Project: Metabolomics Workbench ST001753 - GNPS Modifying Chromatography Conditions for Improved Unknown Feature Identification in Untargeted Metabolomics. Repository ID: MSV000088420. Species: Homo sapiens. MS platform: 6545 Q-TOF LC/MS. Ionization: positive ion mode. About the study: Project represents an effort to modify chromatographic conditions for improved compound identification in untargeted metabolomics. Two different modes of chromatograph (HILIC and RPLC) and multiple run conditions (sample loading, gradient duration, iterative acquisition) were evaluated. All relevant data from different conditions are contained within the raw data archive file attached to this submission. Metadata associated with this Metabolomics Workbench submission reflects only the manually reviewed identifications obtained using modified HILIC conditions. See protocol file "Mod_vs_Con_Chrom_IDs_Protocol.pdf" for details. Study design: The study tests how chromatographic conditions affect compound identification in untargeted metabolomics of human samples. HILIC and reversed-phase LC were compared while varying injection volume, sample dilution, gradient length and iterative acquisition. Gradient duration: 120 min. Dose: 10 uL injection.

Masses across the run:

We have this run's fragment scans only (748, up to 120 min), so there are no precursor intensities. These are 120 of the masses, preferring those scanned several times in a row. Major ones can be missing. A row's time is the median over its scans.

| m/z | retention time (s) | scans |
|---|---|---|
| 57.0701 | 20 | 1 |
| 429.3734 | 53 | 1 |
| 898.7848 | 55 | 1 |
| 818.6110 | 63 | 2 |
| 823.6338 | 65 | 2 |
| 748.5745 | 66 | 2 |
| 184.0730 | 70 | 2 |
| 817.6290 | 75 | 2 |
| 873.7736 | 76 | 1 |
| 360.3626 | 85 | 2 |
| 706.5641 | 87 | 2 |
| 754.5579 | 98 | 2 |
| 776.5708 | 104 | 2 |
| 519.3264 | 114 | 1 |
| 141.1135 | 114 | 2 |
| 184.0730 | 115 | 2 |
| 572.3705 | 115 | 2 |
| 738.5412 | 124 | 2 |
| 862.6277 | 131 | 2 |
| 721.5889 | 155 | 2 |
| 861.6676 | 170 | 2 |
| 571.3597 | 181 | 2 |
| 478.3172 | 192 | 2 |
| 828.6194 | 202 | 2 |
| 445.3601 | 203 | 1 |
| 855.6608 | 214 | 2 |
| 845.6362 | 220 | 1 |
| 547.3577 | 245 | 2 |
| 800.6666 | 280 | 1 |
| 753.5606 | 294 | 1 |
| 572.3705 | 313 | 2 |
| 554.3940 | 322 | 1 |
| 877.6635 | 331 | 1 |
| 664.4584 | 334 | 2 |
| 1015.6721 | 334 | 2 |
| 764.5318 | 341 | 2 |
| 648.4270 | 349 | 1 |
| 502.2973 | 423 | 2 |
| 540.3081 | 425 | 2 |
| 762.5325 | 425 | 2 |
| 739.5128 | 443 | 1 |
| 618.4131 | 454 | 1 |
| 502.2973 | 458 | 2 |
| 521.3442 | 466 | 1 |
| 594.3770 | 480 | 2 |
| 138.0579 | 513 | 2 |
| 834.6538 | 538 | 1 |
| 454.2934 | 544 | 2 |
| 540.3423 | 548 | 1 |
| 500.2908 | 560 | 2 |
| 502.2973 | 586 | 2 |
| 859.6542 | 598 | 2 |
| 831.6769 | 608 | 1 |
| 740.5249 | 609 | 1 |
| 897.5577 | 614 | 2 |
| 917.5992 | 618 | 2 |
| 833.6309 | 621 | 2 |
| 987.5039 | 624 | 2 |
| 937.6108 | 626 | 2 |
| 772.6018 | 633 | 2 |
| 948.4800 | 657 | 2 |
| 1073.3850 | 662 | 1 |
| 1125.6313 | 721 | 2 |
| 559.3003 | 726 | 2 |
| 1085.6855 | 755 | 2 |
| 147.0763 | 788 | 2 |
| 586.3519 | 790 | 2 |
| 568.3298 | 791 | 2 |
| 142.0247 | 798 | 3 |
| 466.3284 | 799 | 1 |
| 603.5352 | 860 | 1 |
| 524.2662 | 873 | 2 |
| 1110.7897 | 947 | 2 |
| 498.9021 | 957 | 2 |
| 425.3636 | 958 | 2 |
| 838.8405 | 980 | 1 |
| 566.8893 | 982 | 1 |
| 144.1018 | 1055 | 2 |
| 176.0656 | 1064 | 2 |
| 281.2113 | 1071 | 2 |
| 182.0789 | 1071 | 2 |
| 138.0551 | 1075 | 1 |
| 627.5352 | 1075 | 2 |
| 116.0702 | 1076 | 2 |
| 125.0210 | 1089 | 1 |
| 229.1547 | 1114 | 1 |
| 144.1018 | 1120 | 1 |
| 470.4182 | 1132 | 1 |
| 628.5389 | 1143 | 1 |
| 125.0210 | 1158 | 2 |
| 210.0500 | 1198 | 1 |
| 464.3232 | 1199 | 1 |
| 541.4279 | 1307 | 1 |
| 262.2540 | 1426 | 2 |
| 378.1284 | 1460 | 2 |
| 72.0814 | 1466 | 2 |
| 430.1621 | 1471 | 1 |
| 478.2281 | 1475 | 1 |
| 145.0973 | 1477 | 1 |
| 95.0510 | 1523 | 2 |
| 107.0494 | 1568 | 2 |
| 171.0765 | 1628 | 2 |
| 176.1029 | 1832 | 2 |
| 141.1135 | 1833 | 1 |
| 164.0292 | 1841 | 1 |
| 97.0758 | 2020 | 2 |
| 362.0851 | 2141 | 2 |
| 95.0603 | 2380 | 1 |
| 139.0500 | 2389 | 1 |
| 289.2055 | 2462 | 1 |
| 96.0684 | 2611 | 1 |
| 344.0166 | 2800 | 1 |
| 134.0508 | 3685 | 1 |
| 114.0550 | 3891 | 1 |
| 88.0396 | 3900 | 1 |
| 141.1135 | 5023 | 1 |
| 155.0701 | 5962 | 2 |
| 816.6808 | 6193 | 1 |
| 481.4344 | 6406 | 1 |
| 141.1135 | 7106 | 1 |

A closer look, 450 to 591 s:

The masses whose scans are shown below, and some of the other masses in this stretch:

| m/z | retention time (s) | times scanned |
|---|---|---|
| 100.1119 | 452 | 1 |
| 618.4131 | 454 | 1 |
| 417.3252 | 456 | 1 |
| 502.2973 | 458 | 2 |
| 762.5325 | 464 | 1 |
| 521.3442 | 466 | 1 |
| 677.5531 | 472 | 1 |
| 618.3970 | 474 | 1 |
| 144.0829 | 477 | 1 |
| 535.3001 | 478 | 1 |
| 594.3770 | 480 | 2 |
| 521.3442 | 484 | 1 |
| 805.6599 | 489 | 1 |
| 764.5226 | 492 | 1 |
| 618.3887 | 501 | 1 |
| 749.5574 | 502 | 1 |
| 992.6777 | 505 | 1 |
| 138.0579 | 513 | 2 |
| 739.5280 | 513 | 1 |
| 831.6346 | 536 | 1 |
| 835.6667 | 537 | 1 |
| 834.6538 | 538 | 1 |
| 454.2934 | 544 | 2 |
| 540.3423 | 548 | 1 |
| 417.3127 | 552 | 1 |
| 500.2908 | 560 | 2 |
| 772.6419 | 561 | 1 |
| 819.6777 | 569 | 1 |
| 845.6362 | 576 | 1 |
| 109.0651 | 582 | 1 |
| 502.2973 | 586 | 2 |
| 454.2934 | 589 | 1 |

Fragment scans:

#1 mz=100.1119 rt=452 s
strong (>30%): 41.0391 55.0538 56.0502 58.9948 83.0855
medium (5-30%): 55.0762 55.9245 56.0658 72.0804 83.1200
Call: Tentatively Cyclohexylamine, NC1CCCCC1 (C6H13N, [M+H]+).
Assigned peaks:
  83.0855 C6H11+ (NH3 lost)
  72.0804 C4H10N+ (C2H4 lost)
  56.0502 C3H6N+ (C3H8 lost)
  55.0538 C4H7+ (C2H7N lost)
  41.0391 C3H5+ (C3H9N lost)
Possible structures for C6H13N [M+H]+ (probability):
  0.56 Cyclohexylamine, NC1CCCCC1
  0.44 not listed

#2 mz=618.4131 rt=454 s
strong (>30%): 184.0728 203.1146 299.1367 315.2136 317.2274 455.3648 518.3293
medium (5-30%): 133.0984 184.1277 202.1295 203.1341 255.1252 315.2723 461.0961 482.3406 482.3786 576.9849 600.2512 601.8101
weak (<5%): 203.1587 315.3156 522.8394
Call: Lipid: PC 24:2 (C32H60NO8P, [M+H]+).
Assigned peaks:
  518.3293 C26H49NO7P+ (C6H12O lost)
  482.3786 C28H53NO3P+ (C4H8O5 lost)
  482.3406 C27H49NO4P+ (C5H12O4 lost)
  455.3648 C27H52O3P+ (C5H9NO5 lost)
  315.2136 C24H27+
  184.0728 C5H15NO4P+

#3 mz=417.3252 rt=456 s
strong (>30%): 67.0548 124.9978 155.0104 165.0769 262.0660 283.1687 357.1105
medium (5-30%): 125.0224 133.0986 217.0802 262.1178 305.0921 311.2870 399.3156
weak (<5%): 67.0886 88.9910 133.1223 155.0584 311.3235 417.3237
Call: Mass differences fit H2O to 399.3156. Low-mass fragments fit 67.0548 C5H7+. Formula: undetermined. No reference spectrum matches.

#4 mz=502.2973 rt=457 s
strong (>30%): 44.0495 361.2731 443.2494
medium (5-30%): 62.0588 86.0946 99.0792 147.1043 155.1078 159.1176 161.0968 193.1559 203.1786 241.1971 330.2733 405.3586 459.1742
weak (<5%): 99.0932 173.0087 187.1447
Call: Low-mass fragments fit 159.1176 C12H15+, 62.0588 C2H8NO+, 44.0495 C2H6N+. Formula: undetermined. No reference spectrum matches.

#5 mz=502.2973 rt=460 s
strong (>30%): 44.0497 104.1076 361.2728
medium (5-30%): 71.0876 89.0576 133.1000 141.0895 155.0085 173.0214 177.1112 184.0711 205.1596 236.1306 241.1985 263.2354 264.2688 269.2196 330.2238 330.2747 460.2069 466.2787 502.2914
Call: Mass differences fit 2 H2O to 466.2787. Low-mass fragments fit 104.1076 C5H14NO+, 44.0497 C2H6N+. Formula: undetermined. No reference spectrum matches.

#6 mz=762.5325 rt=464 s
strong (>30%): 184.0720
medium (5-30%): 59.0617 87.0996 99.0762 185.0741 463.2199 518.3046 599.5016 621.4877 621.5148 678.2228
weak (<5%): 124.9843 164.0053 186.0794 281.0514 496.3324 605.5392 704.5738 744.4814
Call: Best ion formula, uncertain: C40H77NO10P+. Likely class: Glycerophospholipids.
Assigned peaks:
  621.5148 C38H69O6+ (C2H8NO4P lost)
  518.3046 C22H49NO10P+
  184.0720 C5H15NO4P+

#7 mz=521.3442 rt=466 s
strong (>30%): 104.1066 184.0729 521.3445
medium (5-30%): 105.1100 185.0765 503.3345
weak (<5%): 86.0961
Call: Mass differences fit H2O to 503.3345. Low-mass fragments fit 104.1066 C5H14NO+. Formula: undetermined. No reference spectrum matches.

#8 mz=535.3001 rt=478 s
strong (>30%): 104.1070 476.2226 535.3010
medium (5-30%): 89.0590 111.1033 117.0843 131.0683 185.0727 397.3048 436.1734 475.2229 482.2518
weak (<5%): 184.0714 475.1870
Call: Low-mass fragments fit 104.1070 C5H14NO+, 89.0590 C4H9O2+. Formula: undetermined. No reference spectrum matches.

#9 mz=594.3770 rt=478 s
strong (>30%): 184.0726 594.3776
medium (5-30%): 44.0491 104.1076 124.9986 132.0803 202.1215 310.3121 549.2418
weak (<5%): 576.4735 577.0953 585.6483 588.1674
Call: Probably PC 21:1;O, C29H56NO9P, as [M+H]+.
Assigned peaks:
  594.3776 precursor
  310.3121 C20H40NO+
  202.1215 C13H16NO+
  184.0726 C5H15NO4P+
  132.0803 C9H10N+
  124.9986 C2H6O4P+
  104.1076 C5H14NO+
  44.0491 C2H6N+

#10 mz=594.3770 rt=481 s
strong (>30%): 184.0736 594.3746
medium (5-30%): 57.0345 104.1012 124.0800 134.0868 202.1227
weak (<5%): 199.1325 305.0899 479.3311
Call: Tentatively the lipid PC 21:1;O (C29H56NO9P, [M+H]+).
Assigned peaks:
  594.3746 precursor
  479.3311 C28H48O4P+
  202.1227 C13H16NO+
  184.0736 C5H15NO4P+
  57.0345 C3H5O+

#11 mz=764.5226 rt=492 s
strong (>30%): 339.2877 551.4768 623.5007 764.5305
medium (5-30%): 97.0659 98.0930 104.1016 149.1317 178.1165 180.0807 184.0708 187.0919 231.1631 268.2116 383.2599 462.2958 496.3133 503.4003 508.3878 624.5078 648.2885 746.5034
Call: Best ion formula, uncertain: C43H75NO8P+.

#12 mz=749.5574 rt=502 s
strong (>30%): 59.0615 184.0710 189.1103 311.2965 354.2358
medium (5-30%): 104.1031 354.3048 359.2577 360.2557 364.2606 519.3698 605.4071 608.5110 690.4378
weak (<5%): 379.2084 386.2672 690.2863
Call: Best ion formula, uncertain: C43H78N2O6P+.
Assigned peaks:
  605.4071 C34H58N2O5P+ (C9H20O lost)
  360.2557 C22H34NO3+
  311.2965 C20H39O2+
  59.0615 C2H7N2+

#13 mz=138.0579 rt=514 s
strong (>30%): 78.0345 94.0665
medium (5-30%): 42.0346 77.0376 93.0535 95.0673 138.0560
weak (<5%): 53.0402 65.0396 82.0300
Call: Low-mass fragments fit 94.0665 C6H8N+. Formula: undetermined. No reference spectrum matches.

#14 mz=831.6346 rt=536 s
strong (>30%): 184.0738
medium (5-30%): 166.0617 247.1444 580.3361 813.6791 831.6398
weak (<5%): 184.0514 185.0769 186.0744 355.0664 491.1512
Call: Best ion formula, uncertain: C47H89N2NaO6P+. Another ion of the same compound would help confirm this.

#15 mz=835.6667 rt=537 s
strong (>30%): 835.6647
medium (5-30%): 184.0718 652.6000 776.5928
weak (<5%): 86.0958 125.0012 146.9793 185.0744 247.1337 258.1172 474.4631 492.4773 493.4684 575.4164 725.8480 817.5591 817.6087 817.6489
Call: Probably SM 42:2;O2, C47H93N2O6P, as [M+Na]+.
Assigned peaks:
  835.6647 precursor
  817.6489 C47H91N2NaO5P+ (H2O lost)
  776.5928 C44H84NNaO6P+ (C3H9N lost)
  86.0958 C5H12N+

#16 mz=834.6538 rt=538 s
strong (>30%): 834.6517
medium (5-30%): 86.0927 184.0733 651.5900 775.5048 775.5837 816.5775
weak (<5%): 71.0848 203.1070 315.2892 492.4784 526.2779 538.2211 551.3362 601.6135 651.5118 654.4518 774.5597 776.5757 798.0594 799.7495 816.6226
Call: Mass differences fit C3H9N to 775.5837. Low-mass fragments fit 71.0848 C5H11+. Formula: undetermined. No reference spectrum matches.

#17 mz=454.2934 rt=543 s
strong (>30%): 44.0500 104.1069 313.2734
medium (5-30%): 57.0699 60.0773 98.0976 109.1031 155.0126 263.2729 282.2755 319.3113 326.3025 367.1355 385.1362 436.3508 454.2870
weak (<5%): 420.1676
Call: Lipid: LPE 16:0 (C21H44NO7P, [M+H]+).
Assigned peaks:
  326.3025 C20H40NO2+ (CH5O5P lost)
  313.2734 C19H37O3+ (C2H8NO4P lost)
  263.2729 C19H35+
  98.0976 C6H12N+
  57.0699 C4H9+
  44.0500 C2H6N+

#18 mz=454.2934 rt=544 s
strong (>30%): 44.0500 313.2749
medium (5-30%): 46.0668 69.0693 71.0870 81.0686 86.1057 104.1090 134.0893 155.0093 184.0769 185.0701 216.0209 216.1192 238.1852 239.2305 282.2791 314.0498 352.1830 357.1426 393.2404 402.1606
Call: Best ion formula, uncertain: C21H45NO7P+.
Assigned peaks:
  393.2404 C19H38O6P+ (C2H7NO lost)
  313.2749 C19H37O3+ (C2H8NO4P lost)
  282.2791 C18H36NO+ (C3H9O6P lost)
  184.0769 C12H10NO+
  155.0093 C3H8O5P+
  81.0686 C6H9+
  71.0870 C5H11+
  69.0693 C5H9+
  46.0668 C2H8N+
  44.0500 C2H6N+

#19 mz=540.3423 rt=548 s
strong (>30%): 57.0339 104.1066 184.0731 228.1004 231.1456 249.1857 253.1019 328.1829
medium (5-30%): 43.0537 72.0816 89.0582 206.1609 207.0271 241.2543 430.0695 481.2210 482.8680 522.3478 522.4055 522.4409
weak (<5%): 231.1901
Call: Low-mass fragments fit 104.1066 C5H14NO+, 89.0582 C4H9O2+, 72.0816 C4H10N+, 57.0339 C3H5O+, 43.0537 C3H7+. Formula: undetermined. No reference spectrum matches.

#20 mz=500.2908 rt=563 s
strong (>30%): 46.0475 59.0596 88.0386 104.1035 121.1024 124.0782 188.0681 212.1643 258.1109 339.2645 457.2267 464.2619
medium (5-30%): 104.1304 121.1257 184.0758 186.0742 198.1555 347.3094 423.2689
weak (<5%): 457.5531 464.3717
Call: Low-mass fragments fit 121.1024 C9H13+, 88.0386 C3H6NO2+, 59.0596 C2H7N2+. Formula: undetermined. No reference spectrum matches.

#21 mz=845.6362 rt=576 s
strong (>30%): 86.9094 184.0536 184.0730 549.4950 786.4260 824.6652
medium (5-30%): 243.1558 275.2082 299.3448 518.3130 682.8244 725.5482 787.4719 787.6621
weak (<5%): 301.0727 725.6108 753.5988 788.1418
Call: Tentatively the lipid PC 38:3;O (C46H86NO9P, [M+NH4]+).
Assigned peaks:
  299.3448 C19H43N2+
  184.0730 C5H15NO4P+

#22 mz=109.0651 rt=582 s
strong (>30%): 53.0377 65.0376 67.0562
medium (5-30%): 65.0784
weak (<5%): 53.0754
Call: Ion C7H9O+, likely [M+H]+ of C7H8O; structure open.
Assigned peaks:
  65.0376 C5H5+ (C2H4O lost)
  53.0377 C4H5+ (C3H4O lost)
Possible structures for C7H8O [M+H]+ (probability):
  0.34 Cc1cccc(O)c1
  0.10 hepta-1,4,6-trien-1-one, C=CC=CCC=C=O
  0.06 p-cresol, Cc1ccc(O)cc1
  0.50 not listed

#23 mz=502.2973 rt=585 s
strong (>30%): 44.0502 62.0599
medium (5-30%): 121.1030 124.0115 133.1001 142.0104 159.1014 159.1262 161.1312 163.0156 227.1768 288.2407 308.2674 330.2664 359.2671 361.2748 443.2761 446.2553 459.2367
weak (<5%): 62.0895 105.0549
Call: Low-mass fragments fit 62.0599 C2H8NO+, 44.0502 C2H6N+. Formula: undetermined. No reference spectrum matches.

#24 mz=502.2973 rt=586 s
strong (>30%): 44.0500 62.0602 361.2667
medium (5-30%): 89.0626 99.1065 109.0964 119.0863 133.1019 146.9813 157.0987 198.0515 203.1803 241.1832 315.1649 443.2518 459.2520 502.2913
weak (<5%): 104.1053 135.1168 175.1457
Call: Low-mass fragments fit 133.1019 C10H13+, 119.0863 C9H11+, 62.0602 C2H8NO+, 44.0500 C2H6N+. Formula: undetermined. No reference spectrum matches.

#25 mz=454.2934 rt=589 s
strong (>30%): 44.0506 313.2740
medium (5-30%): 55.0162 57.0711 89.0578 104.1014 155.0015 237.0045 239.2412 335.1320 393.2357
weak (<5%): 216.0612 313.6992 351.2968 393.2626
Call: Lipid: LPE 16:0 (C21H44NO7P, [M+H]+).
Assigned peaks:
  313.2740 C19H37O3+ (C2H8NO4P lost)
  216.0612 C5H15NO6P+
  57.0711 C4H9+
  44.0506 C2H6N+

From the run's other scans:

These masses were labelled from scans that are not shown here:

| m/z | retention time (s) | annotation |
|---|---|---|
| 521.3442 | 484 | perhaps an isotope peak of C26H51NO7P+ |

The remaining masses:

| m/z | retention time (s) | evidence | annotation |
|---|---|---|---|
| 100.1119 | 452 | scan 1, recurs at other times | tentatively Cyclohexylamine, C6H13N [M+H]+, usually a lab contaminant (perhaps background, or a peak's tail) |
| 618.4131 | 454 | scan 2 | PC 24:2, C32H60NO8P [M+H]+ |
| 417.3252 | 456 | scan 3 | unassigned |
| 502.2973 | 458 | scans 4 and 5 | unassigned |
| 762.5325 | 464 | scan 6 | tentatively C40H77NO10P+ |
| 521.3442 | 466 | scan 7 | unassigned |
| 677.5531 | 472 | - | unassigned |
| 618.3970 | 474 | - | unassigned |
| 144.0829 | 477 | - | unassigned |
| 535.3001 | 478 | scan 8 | unassigned |
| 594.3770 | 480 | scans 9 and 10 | likely PC 21:1;O, C29H56NO9P [M+H]+ |
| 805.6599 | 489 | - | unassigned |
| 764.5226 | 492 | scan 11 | tentatively C43H75NO8P+ |
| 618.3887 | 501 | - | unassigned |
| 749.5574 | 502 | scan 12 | tentatively C43H78N2O6P+ |
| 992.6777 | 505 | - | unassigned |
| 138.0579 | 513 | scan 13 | unassigned |
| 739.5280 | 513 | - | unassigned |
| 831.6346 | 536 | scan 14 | tentatively C47H89N2NaO6P+ |
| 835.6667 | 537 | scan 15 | likely SM 42:2;O2, C47H93N2O6P [M+Na]+ |
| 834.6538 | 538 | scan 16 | unassigned |
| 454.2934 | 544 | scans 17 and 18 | LPE 16:0, C21H44NO7P [M+H]+ |
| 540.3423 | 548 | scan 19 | unassigned |
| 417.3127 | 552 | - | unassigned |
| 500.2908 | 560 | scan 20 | unassigned |
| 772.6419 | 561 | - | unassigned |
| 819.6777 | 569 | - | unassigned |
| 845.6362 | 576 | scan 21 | tentatively PC 38:3;O, C46H86NO9P [M+NH4]+ |
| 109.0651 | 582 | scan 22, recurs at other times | probably C7H8O [M+H]+ (perhaps background, or a peak's tail) |
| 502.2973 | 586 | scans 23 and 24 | unassigned |
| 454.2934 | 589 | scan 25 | LPE 16:0, C21H44NO7P [M+H]+ |